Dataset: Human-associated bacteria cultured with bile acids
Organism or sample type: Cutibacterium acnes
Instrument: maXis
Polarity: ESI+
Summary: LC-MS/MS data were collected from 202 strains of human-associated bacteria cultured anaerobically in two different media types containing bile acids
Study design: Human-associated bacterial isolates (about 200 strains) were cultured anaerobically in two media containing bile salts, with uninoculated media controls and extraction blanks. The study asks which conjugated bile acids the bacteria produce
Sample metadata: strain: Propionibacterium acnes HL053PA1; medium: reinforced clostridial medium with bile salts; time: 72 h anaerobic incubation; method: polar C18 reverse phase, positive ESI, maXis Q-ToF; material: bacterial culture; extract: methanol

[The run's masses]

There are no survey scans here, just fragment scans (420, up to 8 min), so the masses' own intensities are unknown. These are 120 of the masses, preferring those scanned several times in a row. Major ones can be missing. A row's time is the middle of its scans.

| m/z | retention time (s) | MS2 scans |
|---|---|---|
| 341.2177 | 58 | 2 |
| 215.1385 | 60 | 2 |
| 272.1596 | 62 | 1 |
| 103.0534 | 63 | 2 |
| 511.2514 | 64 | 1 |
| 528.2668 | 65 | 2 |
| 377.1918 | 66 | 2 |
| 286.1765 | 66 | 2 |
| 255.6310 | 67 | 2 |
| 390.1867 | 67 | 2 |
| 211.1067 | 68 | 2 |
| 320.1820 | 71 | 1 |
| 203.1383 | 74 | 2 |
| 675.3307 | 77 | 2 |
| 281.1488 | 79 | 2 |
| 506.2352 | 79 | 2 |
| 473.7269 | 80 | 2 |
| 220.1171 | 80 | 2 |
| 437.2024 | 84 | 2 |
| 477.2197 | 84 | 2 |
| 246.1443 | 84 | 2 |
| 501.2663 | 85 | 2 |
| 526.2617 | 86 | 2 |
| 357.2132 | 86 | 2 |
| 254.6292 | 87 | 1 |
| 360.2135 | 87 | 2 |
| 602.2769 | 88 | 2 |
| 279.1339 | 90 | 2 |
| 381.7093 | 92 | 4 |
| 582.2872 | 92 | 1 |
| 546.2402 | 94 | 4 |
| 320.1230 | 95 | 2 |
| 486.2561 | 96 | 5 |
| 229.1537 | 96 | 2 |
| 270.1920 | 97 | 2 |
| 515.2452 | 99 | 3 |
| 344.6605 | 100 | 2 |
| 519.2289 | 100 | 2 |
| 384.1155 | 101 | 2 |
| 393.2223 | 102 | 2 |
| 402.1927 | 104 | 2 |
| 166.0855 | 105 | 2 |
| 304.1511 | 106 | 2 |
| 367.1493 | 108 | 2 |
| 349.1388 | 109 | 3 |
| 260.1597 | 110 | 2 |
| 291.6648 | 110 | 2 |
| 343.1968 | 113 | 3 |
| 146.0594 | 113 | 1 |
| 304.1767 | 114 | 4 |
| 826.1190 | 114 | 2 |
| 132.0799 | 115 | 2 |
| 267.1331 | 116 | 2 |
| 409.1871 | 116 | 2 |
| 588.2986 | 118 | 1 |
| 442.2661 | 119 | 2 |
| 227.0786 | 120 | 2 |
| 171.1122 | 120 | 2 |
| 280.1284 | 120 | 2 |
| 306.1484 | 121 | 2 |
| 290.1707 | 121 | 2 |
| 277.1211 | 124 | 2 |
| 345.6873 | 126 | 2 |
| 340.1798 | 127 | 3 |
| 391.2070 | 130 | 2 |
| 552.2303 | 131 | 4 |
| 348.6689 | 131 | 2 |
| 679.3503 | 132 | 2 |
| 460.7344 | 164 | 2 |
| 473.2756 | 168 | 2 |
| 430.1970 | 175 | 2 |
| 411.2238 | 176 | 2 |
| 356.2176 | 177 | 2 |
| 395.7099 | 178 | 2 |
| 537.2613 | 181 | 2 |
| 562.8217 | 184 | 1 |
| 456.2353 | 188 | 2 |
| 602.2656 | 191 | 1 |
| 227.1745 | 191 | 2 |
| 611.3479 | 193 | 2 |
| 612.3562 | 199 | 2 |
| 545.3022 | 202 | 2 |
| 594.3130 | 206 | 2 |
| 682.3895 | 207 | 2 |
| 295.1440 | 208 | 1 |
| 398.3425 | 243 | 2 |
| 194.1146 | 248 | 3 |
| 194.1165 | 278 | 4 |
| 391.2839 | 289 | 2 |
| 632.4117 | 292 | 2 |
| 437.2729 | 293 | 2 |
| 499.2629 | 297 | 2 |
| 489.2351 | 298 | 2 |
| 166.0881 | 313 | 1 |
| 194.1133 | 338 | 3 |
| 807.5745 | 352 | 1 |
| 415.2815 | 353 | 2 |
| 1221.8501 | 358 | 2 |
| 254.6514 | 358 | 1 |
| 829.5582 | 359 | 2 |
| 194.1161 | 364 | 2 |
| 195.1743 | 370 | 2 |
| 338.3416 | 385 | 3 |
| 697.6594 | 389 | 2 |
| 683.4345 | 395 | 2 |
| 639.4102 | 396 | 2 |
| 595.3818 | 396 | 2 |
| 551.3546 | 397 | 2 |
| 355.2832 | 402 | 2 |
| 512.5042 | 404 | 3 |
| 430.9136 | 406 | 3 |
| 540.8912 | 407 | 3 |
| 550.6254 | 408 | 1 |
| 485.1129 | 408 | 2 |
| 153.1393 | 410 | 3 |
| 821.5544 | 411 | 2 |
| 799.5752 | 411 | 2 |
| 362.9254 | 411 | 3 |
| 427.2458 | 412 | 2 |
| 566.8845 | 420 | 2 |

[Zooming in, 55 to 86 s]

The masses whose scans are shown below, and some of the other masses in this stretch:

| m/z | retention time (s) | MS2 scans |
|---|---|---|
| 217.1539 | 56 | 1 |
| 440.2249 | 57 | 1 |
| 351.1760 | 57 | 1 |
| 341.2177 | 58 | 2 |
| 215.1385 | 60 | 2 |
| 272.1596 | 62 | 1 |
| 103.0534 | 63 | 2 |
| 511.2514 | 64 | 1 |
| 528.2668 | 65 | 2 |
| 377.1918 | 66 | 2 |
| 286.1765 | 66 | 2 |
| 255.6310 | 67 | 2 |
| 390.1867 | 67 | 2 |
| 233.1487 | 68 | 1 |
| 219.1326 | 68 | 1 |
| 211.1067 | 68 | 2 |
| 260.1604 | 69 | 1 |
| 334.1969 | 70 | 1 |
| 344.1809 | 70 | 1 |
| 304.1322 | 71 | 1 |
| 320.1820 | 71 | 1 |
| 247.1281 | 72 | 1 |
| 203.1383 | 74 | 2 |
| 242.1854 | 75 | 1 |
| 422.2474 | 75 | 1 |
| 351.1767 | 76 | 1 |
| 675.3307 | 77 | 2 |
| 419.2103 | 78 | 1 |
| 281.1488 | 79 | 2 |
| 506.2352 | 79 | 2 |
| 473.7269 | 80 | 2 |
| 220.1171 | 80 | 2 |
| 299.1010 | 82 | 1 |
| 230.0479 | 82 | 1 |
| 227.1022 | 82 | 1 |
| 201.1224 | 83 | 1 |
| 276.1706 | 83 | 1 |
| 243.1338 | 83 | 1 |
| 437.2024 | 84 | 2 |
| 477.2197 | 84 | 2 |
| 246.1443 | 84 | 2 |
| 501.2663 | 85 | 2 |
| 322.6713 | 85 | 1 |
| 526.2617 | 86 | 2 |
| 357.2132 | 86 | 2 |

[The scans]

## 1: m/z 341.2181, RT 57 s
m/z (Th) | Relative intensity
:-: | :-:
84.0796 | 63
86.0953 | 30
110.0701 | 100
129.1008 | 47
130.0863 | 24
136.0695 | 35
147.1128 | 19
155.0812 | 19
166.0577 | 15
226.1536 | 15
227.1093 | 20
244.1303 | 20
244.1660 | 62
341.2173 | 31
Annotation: The ion is C16H29N4O4+. This scan alone may not settle the call.

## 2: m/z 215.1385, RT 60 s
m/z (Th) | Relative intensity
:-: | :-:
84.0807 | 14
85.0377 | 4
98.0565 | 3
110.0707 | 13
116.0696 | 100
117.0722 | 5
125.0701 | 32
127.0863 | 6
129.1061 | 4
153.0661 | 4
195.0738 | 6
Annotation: Likely formula C10H18N2O3 ([M+H]+, ion C10H19N2O3+). This scan alone may not settle the call. Estimated probability 0.80.
Peak formulas, by exact mass:
127.0863 = C6H11N2O+ (loss of C4H8O2)
125.0701 = C6H9N2O+ (loss of C4H10O2)
116.0696 = C5H10NO2+ (loss of C5H9NO)
84.0807 = C5H10N+ (loss of C5H9NO3)

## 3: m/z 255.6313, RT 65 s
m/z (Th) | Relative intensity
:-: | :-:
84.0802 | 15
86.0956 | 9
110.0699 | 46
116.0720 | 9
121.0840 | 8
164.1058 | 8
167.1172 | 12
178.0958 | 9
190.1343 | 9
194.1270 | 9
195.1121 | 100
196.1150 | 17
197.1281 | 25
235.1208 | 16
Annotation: Not annotated.

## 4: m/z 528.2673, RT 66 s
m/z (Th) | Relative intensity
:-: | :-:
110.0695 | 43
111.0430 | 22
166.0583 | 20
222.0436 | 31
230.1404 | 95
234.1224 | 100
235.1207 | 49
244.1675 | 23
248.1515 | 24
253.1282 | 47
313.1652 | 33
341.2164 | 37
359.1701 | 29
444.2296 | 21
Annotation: Likely formula C23H37N5O9 ([M+H]+, ion C23H38N5O9+). This scan alone may not settle the call. Estimated probability 0.73.
Peak formulas, by exact mass:
359.1701 = C17H27O8+ (loss of C6H11N5O)
313.1652 = C16H25O6+
248.1515 = C12H18N5O+
235.1207 = C13H17NO3+•
234.1224 = C12H16N3O2+
230.1404 = C12H16N5+
111.0430 = C4H5N3O+•
Ranked candidates for C23H37N5O9 [M+H]+:
CC(C)CC(NCC(=O)C(O)C(O)C(O)CO)C(=O)NC(Cc1cnc[nH]1)C(=O)N1CCCC1C(=O)O (in silico) (12%)
something else (88%)

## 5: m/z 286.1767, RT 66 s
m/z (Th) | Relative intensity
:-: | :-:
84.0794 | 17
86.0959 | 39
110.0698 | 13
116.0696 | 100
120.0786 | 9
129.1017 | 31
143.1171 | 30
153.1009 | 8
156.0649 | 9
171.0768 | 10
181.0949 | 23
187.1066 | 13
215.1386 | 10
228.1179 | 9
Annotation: Likely formula C13H23N3O4 ([M+H]+, ion C13H24N3O4+). Estimated probability 0.81.
Peak formulas, by exact mass:
215.1386 = C10H19N2O3+ (loss of C3H5NO)
187.1066 = C8H15N2O3+ (loss of C5H9NO)
171.0768 = C7H11N2O3+ (loss of C6H13NO)
156.0649 = C7H10NO3+ (loss of C6H14N2O)
143.1171 = C7H15N2O+ (loss of C6H9NO3)
116.0696 = C5H10NO2+ (loss of C8H14N2O2)
86.0959 = C5H12N+
Ranked candidates for C13H23N3O4 [M+H]+:
CC(C)CC(N)C(=O)NCC(=O)N1CCCC1C(=O)O (15%)
Gly-Leu-Pro, CC(C)CC(NC(=O)CN)C(=O)N1CCCC1C(=O)O (11%)
Ile-Gly-Pro, CCC(C)C(N)C(=O)NCC(=O)N1CCCC1C(=O)O (11%)
Gly-Ile-Pro, CCC(C)C(NC(=O)CN)C(=O)N1CCCC1C(=O)O (7%)
Val-Ala-Pro, CC(NC(=O)C(N)C(C)C)C(=O)N1CCCC1C(=O)O (5%)
something else (51%)

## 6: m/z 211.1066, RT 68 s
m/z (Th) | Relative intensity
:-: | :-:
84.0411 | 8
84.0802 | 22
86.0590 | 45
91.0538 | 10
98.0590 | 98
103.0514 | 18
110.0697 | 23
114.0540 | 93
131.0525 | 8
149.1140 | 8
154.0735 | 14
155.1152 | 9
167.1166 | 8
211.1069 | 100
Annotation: The ion is C10H15N2O3+. This scan alone may not settle the call.

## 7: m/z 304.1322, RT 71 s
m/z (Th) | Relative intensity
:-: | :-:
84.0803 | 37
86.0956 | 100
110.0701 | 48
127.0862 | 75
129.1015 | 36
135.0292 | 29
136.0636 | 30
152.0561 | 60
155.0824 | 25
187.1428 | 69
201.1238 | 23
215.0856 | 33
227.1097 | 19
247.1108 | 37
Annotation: Likely formula C12H21N3O4S ([M+H]+, ion C12H22N3O4S+). Estimated probability 0.74.
Peak formulas, by exact mass:
247.1108 = C10H19N2O3S+ (loss of C2H3NO)
215.0856 = C9H15N2O2S+ (loss of C3H7NO2)
201.1238 = C9H17N2O3+ (loss of C3H5NOS)
155.0824 = C7H11N2O2+ (loss of C5H11NO2S)
136.0636 = C7H8N2O+•
127.0862 = C6H11N2O+ (loss of C6H11NO3S)
86.0956 = C5H12N+
84.0803 = C5H10N+
Ranked candidates for C12H21N3O4S [M+H]+:
Gly-Pro-Met, CSCCC(NC(=O)C1CCCN1C(=O)CN)C(=O)O (19%)
something else (81%)

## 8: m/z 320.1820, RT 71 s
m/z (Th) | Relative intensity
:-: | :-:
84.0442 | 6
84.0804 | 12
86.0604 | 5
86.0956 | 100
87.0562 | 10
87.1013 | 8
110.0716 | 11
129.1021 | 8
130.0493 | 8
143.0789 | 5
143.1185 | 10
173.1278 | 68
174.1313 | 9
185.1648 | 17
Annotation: Likely formula C13H25N3O6 ([M+H]+, ion C13H26N3O6+). Estimated probability 0.76.
Peak formulas, by exact mass:
185.1648 = C10H21N2O+ (loss of C3H5NO5)
173.1278 = C8H17N2O2+ (loss of C5H9NO4)
143.1185 = C7H15N2O+ (loss of C6H11NO5)
130.0493 = C5H8NO3+ (loss of C8H18N2O3)
110.0716 = C5H8N3+
87.0562 = C3H7N2O+
86.0956 = C5H12N+
86.0604 = C4H8NO+
84.0804 = C5H10N+
84.0442 = C4H6NO+

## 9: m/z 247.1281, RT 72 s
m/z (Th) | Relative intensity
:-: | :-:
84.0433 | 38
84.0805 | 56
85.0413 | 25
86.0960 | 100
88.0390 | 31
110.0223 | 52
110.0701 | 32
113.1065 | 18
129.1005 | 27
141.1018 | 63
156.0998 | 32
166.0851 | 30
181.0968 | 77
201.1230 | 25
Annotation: [M+H]+ of C10H18N2O5; probably aspartylleucine, CC(C)CC(NC(=O)C(N)CC(=O)O)C(=O)O or a near isomer. Estimated probability 0.78.
Peak formulas, by exact mass:
201.1230 = C9H17N2O3+ (loss of CH2O2)
181.0968 = C9H13N2O2+
141.1018 = C7H13N2O+ (loss of C3H6O4)
113.1065 = C6H13N2+ (loss of C4H6O5)
88.0390 = C3H6NO2+ (loss of C7H13NO3)
86.0960 = C5H12N+ (loss of C5H7NO5)
84.0805 = C5H10N+ (loss of C5H9NO5)
Ranked candidates for C10H18N2O5 [M+H]+:
aspartylleucine, CC(C)CC(NC(=O)C(N)CC(=O)O)C(=O)O (36%)
Asp-Ile, CCC(C)C(NC(=O)C(N)CC(=O)O)C(=O)O (4%)
something else (60%)

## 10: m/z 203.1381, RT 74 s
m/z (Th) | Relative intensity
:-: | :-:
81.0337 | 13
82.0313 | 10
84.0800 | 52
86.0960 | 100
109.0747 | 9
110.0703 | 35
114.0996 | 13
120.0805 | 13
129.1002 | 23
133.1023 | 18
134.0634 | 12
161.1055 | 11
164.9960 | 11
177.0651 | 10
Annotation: Likely formula C9H18N2O3 ([M+H]+, ion C9H19N2O3+). This scan alone may not settle the call. Estimated probability 0.79.
Peak formulas, by exact mass:
120.0805 = C8H10N+
86.0960 = C5H12N+ (loss of C4H7NO3)
84.0800 = C5H10N+ (loss of C4H9NO3)
81.0337 = C5H5O+
Ranked candidates for C9H18N2O3 [M+H]+:
Ala-Ile, CCC(C)C(NC(=O)C(C)N)C(=O)O (7%)
Leu-ala, CC(C)CC(N)C(=O)NC(C)C(=O)O (4%)
Ala-Leu, CC(C)CC(NC(=O)C(C)N)C(=O)O (3%)
H-Beta-Ala-Leu-OH, CC(C)CC(NC(=O)CCN)C(=O)O (3%)
something else (83%)

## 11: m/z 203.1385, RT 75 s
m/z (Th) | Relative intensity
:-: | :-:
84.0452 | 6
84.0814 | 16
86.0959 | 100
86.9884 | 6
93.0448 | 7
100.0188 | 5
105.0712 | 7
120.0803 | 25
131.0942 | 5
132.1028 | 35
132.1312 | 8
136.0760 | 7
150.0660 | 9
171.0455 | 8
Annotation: Likely formula C9H18N2O3 ([M+H]+, ion C9H19N2O3+). Estimated probability 0.87.
Peak formulas, by exact mass:
136.0760 = C8H10NO+
132.1028 = C6H14NO2+ (loss of C3H5NO)
120.0803 = C8H10N+
93.0448 = C5H5N2+
86.0959 = C5H12N+ (loss of C4H7NO3)
84.0814 = C5H10N+ (loss of C4H9NO3)
84.0452 = C4H6NO+ (loss of C5H13NO2)
Ranked candidates for C9H18N2O3 [M+H]+:
Ala-Leu, CC(C)CC(NC(=O)C(C)N)C(=O)O (26%)
Ala-Ile, CCC(C)C(NC(=O)C(C)N)C(=O)O (22%)
Leu-ala, CC(C)CC(N)C(=O)NC(C)C(=O)O (4%)
something else (48%)

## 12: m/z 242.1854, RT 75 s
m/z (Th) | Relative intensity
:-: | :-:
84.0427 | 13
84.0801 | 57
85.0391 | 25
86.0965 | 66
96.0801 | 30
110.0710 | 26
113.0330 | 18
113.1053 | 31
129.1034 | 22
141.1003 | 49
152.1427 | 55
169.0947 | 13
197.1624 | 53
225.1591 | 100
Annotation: The ion is C12H24N3O2+. This scan alone may not settle the call. Estimated probability 0.90.
Peak formulas, by exact mass:
225.1591 = C12H21N2O2+ (loss of NH3)
152.1427 = C10H18N+ (loss of C2H6N2O2)
110.0710 = C5H8N3+ (loss of C7H16O2)
96.0801 = C6H10N+ (loss of C6H14N2O2)
86.0965 = C5H12N+ (loss of C7H12N2O2)
85.0391 = C3H5N2O+ (loss of C9H19NO)
84.0801 = C5H10N+ (loss of C7H14N2O2)
Ranked candidates for C12H23N3O2 [M+H]+:
3-(4-aminobutyl)-6-(2-methylpropyl)piperazine-2,5-dione, CC(C)CC1NC(=O)C(CCCCN)NC1=O (12%)
something else (88%)

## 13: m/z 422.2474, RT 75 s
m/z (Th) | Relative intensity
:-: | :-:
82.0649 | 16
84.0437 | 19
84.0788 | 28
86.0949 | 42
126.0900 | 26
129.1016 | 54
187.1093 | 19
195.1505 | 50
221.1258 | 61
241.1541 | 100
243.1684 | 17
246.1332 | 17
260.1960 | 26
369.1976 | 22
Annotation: Ion formula probably C18H36N3O8+. This scan alone may not settle the call. Estimated probability 0.50.
Peak formulas, by exact mass:
260.1960 = C12H26N3O3+ (loss of C6H10O5)
246.1332 = C11H20NO5+ (loss of C7H16N2O3)
241.1541 = C12H21N2O3+ (loss of C6H15NO5)
187.1093 = C11H13N3+•
84.0437 = C4H6NO+
82.0649 = C5H8N+

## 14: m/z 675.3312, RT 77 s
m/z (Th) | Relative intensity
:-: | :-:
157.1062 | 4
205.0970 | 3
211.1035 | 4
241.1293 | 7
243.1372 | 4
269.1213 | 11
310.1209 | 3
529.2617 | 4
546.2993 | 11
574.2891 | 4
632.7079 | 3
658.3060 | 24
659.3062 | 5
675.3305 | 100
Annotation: Likely formula C27H46N8O12 ([M+H]+, ion C27H47N8O12+). This scan alone may not settle the call. Estimated probability 0.79.
Peak formulas, by exact mass:
675.3305 = precursor
658.3060 = C27H44N7O12+ (loss of NH3)
269.1213 = C6H17N6O6+
243.1372 = C16H19O2+
211.1035 = C5H15N4O5+
205.0970 = C11H13N2O2+
Ranked candidates for C27H46N8O12 [M+H]+:
CC(C)CC(NC(=O)C(CCC(=O)O)NC(=O)C(N)CCCN=C(N)N)C(=O)NC(CCC(=O)O)C(=O)NC(CCC(=O)O)C(=O)O (12%)
CCC(C)C(NC(=O)C(CCC(=O)O)NC(=O)C(N)CCCNC(=N)N)C(=O)NC(CCC(=O)O)C(=O)NC(CCC(=O)O)C(=O)O (in silico) (3%)
something else (85%)

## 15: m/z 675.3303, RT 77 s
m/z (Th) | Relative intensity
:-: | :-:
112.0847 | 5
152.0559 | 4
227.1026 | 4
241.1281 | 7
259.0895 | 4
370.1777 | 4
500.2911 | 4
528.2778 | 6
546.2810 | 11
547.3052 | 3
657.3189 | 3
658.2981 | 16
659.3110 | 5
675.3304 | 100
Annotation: Likely formula C27H46N8O12 ([M+H]+, ion C27H47N8O12+). This scan alone may not settle the call. Estimated probability 0.80.
Peak formulas, by exact mass:
675.3304 = precursor
659.3110 = C27H45N7O12+•
657.3189 = C27H45N8O11+ (loss of H2O)
500.2911 = C19H42N5O10+ (loss of C8H5N3O2)
Ranked candidates for C27H46N8O12 [M+H]+:
CC(C)CC(NC(=O)C(CCC(=O)O)NC(=O)C(N)CCCN=C(N)N)C(=O)NC(CCC(=O)O)C(=O)NC(CCC(=O)O)C(=O)O (12%)
CCC(C)C(NC(=O)C(CCC(=O)O)NC(=O)C(N)CCCNC(=N)N)C(=O)NC(CCC(=O)O)C(=O)NC(CCC(=O)O)C(=O)O (in silico) (3%)
something else (85%)

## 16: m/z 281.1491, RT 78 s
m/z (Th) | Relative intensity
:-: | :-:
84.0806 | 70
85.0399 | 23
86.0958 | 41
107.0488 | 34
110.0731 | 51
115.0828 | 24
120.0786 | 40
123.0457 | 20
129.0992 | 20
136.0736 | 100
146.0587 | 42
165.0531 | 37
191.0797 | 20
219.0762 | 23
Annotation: Likely formula C14H20N2O4 ([M+H]+, ion C14H21N2O4+). This scan alone may not settle the call. Estimated probability 0.88.
Peak formulas, by exact mass:
219.0762 = C11H11N2O3+
107.0488 = C7H7O+ (loss of C7H14N2O3)
86.0958 = C5H12N+ (loss of C9H9NO4)
85.0399 = C3H5N2O+ (loss of C11H16O3)
84.0806 = C5H10N+ (loss of C9H11NO4)
Ranked candidates for C14H20N2O4 [M+H]+:
2-(5-aminopentanoylamino)-3-(4-hydroxyphenyl)propanoic acid, NCCCCC(=O)NC(Cc1ccc(O)cc1)C(=O)O (6%)
CC(C)(N)CC(=O)NC(Cc1ccc(O)cc1)C(=O)O (6%)
2-(4-aminopentanoylamino)-3-(4-hydroxyphenyl)propanoic acid, CC(N)CCC(=O)NC(Cc1ccc(O)cc1)C(=O)O (5%)
CC(C)(CN)C(=O)NC(Cc1ccc(O)cc1)C(=O)O (3%)
2-(3-aminopentanoylamino)-3-(4-hydroxyphenyl)propanoic acid, CCC(N)CC(=O)NC(Cc1ccc(O)cc1)C(=O)O (3%)
something else (77%)

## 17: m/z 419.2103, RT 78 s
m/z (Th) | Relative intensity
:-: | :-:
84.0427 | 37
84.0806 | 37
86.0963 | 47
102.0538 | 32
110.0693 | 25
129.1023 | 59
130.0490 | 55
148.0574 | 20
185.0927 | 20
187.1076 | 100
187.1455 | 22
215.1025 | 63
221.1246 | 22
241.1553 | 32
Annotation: Fragments with one fitting formula: 130.0490 C5H8NO3+, 86.0963 C5H12N+, 84.0806 C5H10N+. Commonly read as 86.0963 (leucine or isoleucine immonium), 84.0806 (lysine or pipecolate immonium), though other structures fit.

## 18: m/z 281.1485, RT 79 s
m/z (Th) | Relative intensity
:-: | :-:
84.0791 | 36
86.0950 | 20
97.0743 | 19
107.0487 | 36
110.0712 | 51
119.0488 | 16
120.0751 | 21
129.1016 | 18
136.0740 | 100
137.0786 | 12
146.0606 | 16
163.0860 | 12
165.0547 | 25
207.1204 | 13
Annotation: Likely formula C14H20N2O4 ([M+H]+, ion C14H21N2O4+). This scan alone may not settle the call. Estimated probability 0.76.
Peak formulas, by exact mass:
165.0547 = C9H9O3+ (loss of C5H12N2O)
163.0860 = C9H11N2O+ (loss of C5H10O3)
146.0606 = C9H8NO+ (loss of C5H13NO3)
119.0488 = C8H7O+ (loss of C6H14N2O3)
107.0487 = C7H7O+ (loss of C7H14N2O3)

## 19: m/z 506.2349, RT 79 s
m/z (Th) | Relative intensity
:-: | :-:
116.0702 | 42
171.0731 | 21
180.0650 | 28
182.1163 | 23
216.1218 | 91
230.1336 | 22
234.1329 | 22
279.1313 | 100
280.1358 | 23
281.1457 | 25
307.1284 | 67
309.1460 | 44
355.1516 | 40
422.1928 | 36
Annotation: Likely formula C21H35N3O11 ([M+H]+, ion C21H36N3O11+). Estimated probability 0.72.
Peak formulas, by exact mass:
422.1928 = C20H28N3O7+
355.1516 = C16H23N2O7+ (loss of C5H13NO4)
309.1460 = C15H21N2O5+ (loss of C6H15NO6)
234.1329 = C10H20NO5+
216.1218 = C10H18NO4+
180.0650 = C9H10NO3+
116.0702 = C5H10NO2+
Ranked candidates for C21H35N3O11 [M+H]+:
CC(C)C(NCC(=O)C(O)C(O)C(O)CO)C(=O)NC(CCC(=O)O)C(=O)N1CCCC1C(=O)O (in silico) (13%)
something else (87%)

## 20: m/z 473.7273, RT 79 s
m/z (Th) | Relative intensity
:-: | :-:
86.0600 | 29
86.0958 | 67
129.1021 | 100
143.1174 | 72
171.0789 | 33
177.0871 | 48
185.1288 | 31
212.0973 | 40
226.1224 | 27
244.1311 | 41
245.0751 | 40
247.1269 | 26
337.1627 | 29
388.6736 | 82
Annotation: Fragments with one fitting formula: 86.0958 C5H12N+, 86.0600 C4H8NO+. Commonly read as 86.0958 (leucine or isoleucine immonium), though other structures fit.

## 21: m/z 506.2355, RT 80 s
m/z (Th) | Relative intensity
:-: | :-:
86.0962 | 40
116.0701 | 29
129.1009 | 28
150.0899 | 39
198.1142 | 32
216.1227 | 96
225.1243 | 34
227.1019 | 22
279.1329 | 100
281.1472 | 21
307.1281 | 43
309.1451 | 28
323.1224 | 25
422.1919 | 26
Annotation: Likely formula C21H35N3O11 ([M+H]+, ion C21H36N3O11+). Estimated probability 0.73.
Peak formulas, by exact mass:
422.1919 = C20H28N3O7+
309.1451 = C15H21N2O5+ (loss of C6H15NO6)
279.1329 = C14H19N2O4+
227.1019 = C10H15N2O4+
225.1243 = C11H17N2O3+
216.1227 = C10H18NO4+
198.1142 = C13H14N2+•
116.0701 = C5H10NO2+
86.0962 = C5H12N+
Ranked candidates for C21H35N3O11 [M+H]+:
CC(C)C(NCC(=O)C(O)C(O)C(O)CO)C(=O)NC(CCC(=O)O)C(=O)N1CCCC1C(=O)O (in silico) (13%)
something else (87%)

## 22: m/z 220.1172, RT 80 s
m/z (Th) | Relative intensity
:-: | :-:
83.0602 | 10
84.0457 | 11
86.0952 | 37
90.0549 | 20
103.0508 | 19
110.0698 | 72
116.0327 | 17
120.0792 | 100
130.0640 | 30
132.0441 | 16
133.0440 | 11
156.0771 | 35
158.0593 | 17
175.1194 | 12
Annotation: The ion is C9H18NO5+. This scan alone may not settle the call.

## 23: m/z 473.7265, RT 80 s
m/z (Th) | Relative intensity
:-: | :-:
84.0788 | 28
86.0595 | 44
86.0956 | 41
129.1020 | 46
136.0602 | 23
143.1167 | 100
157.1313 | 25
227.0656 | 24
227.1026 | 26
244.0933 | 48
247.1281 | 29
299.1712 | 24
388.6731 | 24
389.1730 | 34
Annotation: Fragments with one fitting formula: 86.0956 C5H12N+, 86.0595 C4H8NO+. Commonly read as 86.0956 (leucine or isoleucine immonium), though other structures fit.

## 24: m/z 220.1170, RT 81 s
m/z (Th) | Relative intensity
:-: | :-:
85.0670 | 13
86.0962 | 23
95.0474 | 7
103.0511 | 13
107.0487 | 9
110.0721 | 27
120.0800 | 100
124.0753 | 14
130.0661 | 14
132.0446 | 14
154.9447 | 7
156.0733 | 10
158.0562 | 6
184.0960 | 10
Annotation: The ion is C9H18NO5+. This scan alone may not settle the call. Estimated probability 0.94.
Peak formulas, by exact mass:
184.0960 = C9H14NO3+ (loss of 2 H2O)
132.0446 = C8H6NO+
130.0661 = C9H8N+
124.0753 = C7H10NO+
120.0800 = C8H10N+
107.0487 = C7H7O+
86.0962 = C5H12N+ (loss of C4H6O5)

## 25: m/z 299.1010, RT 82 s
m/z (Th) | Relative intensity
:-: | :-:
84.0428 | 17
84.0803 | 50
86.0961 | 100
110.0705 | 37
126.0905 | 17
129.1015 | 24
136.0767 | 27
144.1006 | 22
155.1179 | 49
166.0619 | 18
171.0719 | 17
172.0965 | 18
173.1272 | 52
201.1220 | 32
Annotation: Fragments with one fitting formula: 110.0705 C5H8N3+, 86.0961 C5H12N+, 84.0803 C5H10N+. Commonly read as 110.0705 (histidine immonium), 86.0961 (leucine or isoleucine immonium), 84.0803 (lysine or pipecolate immonium), though other structures fit.

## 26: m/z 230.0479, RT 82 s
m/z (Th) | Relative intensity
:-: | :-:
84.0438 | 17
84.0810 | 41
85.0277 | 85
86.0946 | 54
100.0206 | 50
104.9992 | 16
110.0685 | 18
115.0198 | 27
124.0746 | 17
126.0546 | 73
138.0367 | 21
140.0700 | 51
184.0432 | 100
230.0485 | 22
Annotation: Likely formula C9H11NO4S ([M+H]+, ion C9H12NO4S+). Estimated probability 0.71. Class: Carboxylic acids and derivatives.
Peak formulas, by exact mass:
230.0485 = precursor
184.0432 = C8H10NO2S+ (loss of CH2O2)
140.0700 = C7H10NO2+ (loss of C2H2O2S)
138.0367 = C7H8NS+ (loss of C2H4O4)
126.0546 = C6H8NO2+ (loss of C3H4O2S)
100.0206 = C4H6NS+ (loss of C5H6O4)
85.0277 = C4H5O2+ (loss of C5H7NO2S)
84.0810 = C5H10N+ (loss of C4H2O4S)
84.0438 = C4H6NO+ (loss of C5H6O3S)

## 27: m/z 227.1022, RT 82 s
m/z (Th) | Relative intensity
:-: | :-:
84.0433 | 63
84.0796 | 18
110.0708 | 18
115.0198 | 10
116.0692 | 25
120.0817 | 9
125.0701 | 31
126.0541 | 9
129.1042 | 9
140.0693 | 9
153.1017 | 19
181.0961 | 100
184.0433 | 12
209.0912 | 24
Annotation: Likely formula C10H14N2O4 ([M+H]+, ion C10H15N2O4+). This scan alone may not settle the call. Estimated probability 0.75.
Peak formulas, by exact mass:
209.0912 = C10H13N2O3+ (loss of H2O)
181.0961 = C9H13N2O2+ (loss of CH2O2)
153.1017 = C8H13N2O+ (loss of C2H2O3)
126.0541 = C6H8NO2+ (loss of C4H7NO2)
125.0701 = C6H9N2O+ (loss of C4H6O3)
120.0817 = C8H10N+ (loss of C2H5NO4)

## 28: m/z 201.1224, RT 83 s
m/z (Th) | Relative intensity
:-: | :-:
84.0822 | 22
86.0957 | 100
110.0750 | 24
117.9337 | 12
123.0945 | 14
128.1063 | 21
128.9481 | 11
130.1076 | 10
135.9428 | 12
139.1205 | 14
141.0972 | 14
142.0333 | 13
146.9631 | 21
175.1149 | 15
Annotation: Ion formula probably C9H17N2O3+. This scan alone may not settle the call.

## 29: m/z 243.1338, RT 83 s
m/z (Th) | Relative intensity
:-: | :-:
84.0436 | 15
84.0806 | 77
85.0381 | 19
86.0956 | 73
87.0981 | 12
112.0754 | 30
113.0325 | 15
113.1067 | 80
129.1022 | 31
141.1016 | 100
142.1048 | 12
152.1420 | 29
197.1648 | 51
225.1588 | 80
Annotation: Likely formula C11H18N2O4 ([M+H]+, ion C11H19N2O4+). Estimated probability 0.87.
Peak formulas, by exact mass:
141.1016 = C7H13N2O+ (loss of C4H6O3)
113.1067 = C6H13N2+ (loss of C5H6O4)
112.0754 = C6H10NO+ (loss of C5H9NO3)
86.0956 = C5H12N+ (loss of C6H7NO4)
84.0806 = C5H10N+ (loss of C6H9NO4)
84.0436 = C4H6NO+ (loss of C7H13NO3)

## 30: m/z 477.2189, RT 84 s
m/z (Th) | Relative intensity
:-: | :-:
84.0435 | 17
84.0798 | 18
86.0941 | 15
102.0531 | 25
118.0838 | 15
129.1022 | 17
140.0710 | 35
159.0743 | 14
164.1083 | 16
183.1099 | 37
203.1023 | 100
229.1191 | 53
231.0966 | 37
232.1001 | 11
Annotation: Reads as magnesium adduct ion (MgC15H39N3O10S+). Estimated probability 0.54.

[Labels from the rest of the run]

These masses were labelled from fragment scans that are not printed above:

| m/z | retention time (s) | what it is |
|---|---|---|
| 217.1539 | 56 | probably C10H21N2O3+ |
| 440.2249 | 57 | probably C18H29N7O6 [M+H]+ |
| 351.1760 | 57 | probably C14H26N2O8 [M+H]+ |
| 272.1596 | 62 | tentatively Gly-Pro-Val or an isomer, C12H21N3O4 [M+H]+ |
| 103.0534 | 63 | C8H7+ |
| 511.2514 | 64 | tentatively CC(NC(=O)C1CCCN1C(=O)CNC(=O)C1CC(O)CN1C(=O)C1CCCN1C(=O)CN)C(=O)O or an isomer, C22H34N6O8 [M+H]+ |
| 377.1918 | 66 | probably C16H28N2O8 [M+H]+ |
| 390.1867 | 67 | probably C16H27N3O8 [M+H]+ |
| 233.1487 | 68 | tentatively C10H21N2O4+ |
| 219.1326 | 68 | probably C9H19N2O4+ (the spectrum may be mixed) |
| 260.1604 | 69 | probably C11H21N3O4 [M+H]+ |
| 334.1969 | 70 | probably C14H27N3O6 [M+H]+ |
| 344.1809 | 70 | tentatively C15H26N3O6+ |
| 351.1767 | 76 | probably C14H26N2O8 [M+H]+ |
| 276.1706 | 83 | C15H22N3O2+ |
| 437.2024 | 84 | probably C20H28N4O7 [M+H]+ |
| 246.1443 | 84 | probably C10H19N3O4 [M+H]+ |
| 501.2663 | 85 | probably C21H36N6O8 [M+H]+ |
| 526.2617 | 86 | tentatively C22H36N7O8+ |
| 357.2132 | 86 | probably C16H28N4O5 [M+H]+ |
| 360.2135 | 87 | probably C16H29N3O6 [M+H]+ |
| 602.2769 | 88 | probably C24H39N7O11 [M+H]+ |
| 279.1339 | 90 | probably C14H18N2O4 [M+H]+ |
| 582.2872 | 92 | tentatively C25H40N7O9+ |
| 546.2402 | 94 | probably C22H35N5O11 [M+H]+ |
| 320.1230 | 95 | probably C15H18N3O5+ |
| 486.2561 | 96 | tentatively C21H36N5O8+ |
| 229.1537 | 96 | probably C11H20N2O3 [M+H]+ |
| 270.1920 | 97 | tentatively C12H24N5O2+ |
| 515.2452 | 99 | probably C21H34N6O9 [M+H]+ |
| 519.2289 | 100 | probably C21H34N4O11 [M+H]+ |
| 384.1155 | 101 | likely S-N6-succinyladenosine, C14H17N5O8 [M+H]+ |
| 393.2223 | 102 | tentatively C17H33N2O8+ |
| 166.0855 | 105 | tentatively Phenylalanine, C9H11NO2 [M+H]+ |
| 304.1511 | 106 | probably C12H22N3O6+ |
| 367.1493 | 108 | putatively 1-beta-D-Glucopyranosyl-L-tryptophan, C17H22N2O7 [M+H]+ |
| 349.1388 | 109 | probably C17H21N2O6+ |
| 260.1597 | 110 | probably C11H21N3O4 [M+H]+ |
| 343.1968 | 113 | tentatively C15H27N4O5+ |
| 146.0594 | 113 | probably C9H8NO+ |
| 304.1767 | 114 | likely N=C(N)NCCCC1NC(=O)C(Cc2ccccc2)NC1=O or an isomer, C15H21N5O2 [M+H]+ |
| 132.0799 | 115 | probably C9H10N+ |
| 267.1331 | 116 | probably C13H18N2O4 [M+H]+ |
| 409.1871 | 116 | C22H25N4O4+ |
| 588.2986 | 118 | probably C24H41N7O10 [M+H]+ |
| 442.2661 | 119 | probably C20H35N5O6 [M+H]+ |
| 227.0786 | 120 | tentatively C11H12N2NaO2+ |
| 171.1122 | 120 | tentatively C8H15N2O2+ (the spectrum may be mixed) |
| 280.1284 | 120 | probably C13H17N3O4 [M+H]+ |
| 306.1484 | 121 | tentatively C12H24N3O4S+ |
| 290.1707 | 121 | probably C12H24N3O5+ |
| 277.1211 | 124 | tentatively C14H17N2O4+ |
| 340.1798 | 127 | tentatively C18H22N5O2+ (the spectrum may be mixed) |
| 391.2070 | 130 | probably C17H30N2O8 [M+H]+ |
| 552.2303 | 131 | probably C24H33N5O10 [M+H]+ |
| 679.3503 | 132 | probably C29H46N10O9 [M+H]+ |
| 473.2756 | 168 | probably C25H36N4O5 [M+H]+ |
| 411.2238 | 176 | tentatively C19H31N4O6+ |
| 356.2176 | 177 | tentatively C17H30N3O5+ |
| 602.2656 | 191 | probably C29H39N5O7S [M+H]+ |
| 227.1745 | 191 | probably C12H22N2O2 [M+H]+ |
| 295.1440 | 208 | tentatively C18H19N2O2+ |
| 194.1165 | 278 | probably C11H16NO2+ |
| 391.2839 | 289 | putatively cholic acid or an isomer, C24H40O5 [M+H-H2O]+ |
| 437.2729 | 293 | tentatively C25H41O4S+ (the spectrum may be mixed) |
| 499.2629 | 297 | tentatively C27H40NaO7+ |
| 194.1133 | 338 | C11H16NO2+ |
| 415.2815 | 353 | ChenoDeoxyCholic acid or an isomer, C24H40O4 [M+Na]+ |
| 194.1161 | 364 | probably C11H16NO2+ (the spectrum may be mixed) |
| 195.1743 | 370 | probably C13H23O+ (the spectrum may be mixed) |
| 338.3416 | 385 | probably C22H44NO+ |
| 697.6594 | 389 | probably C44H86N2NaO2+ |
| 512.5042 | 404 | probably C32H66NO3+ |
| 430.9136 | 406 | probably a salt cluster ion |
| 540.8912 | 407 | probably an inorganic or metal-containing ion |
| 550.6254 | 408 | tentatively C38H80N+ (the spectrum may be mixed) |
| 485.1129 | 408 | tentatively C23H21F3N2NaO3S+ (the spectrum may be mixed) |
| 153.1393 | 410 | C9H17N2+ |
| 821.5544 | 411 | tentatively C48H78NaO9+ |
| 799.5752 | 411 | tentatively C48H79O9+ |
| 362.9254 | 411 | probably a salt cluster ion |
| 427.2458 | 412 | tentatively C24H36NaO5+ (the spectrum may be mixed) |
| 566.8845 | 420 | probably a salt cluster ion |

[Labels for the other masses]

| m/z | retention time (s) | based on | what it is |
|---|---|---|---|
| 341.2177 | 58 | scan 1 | probably C16H29N4O4+ |
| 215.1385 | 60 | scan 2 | probably C10H18N2O3 [M+H]+ |
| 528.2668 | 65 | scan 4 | probably C23H37N5O9 [M+H]+ |
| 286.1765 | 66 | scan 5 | probably C13H23N3O4 [M+H]+ |
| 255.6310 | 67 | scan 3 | unknown |
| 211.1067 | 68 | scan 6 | probably C10H15N2O3+ |
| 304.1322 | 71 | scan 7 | probably C12H21N3O4S [M+H]+ |
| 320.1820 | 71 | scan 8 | probably C13H25N3O6 [M+H]+ |
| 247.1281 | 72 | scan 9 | likely aspartylleucine or an isomer, C10H18N2O5 [M+H]+ |
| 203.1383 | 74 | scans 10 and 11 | probably C9H18N2O3 [M+H]+ |
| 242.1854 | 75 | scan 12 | probably C12H24N3O2+ |
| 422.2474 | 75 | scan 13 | tentatively C18H36N3O8+ |
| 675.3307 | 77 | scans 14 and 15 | probably C27H46N8O12 [M+H]+ |
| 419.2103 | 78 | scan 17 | unknown |
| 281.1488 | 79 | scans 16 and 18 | probably C14H20N2O4 [M+H]+ |
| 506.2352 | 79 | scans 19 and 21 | probably C21H35N3O11 [M+H]+ |
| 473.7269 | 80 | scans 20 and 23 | unknown |
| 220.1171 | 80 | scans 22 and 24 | probably C9H18NO5+ |
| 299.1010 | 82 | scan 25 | unknown |
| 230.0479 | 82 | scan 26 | probably C9H11NO4S [M+H]+ |
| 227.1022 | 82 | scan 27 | probably C10H14N2O4 [M+H]+ |
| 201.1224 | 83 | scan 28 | tentatively C9H17N2O3+ |
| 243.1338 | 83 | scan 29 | probably C11H18N2O4 [M+H]+ |
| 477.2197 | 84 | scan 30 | probably a magnesium adduct ion |
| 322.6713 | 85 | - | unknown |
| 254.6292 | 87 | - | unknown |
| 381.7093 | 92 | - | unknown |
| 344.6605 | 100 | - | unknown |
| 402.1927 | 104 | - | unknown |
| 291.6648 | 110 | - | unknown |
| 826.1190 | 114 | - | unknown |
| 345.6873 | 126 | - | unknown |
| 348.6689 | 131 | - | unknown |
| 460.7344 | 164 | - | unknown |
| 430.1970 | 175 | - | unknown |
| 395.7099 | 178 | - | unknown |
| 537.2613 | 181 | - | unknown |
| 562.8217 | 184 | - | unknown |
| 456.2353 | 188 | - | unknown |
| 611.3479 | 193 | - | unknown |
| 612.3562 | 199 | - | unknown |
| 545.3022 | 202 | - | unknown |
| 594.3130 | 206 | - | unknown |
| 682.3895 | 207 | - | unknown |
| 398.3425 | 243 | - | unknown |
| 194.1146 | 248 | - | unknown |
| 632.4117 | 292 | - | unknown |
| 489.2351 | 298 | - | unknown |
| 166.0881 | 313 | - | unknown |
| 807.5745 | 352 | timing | probably [2M+Na]+ of the molecule that gives 415.2815 (ChenoDeoxyCholic acid or an isomer) |
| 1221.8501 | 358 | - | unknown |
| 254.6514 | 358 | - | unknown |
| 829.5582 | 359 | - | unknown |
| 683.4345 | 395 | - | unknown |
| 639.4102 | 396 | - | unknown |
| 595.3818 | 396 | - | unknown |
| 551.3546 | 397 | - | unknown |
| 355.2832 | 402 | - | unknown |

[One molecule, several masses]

- At 353 s, 2 masses probably come from one molecule, ChenoDeoxyCholic acid or an isomer (C24H40O4): 415.2815 [M+Na]+ and 807.5745 [2M+Na]+.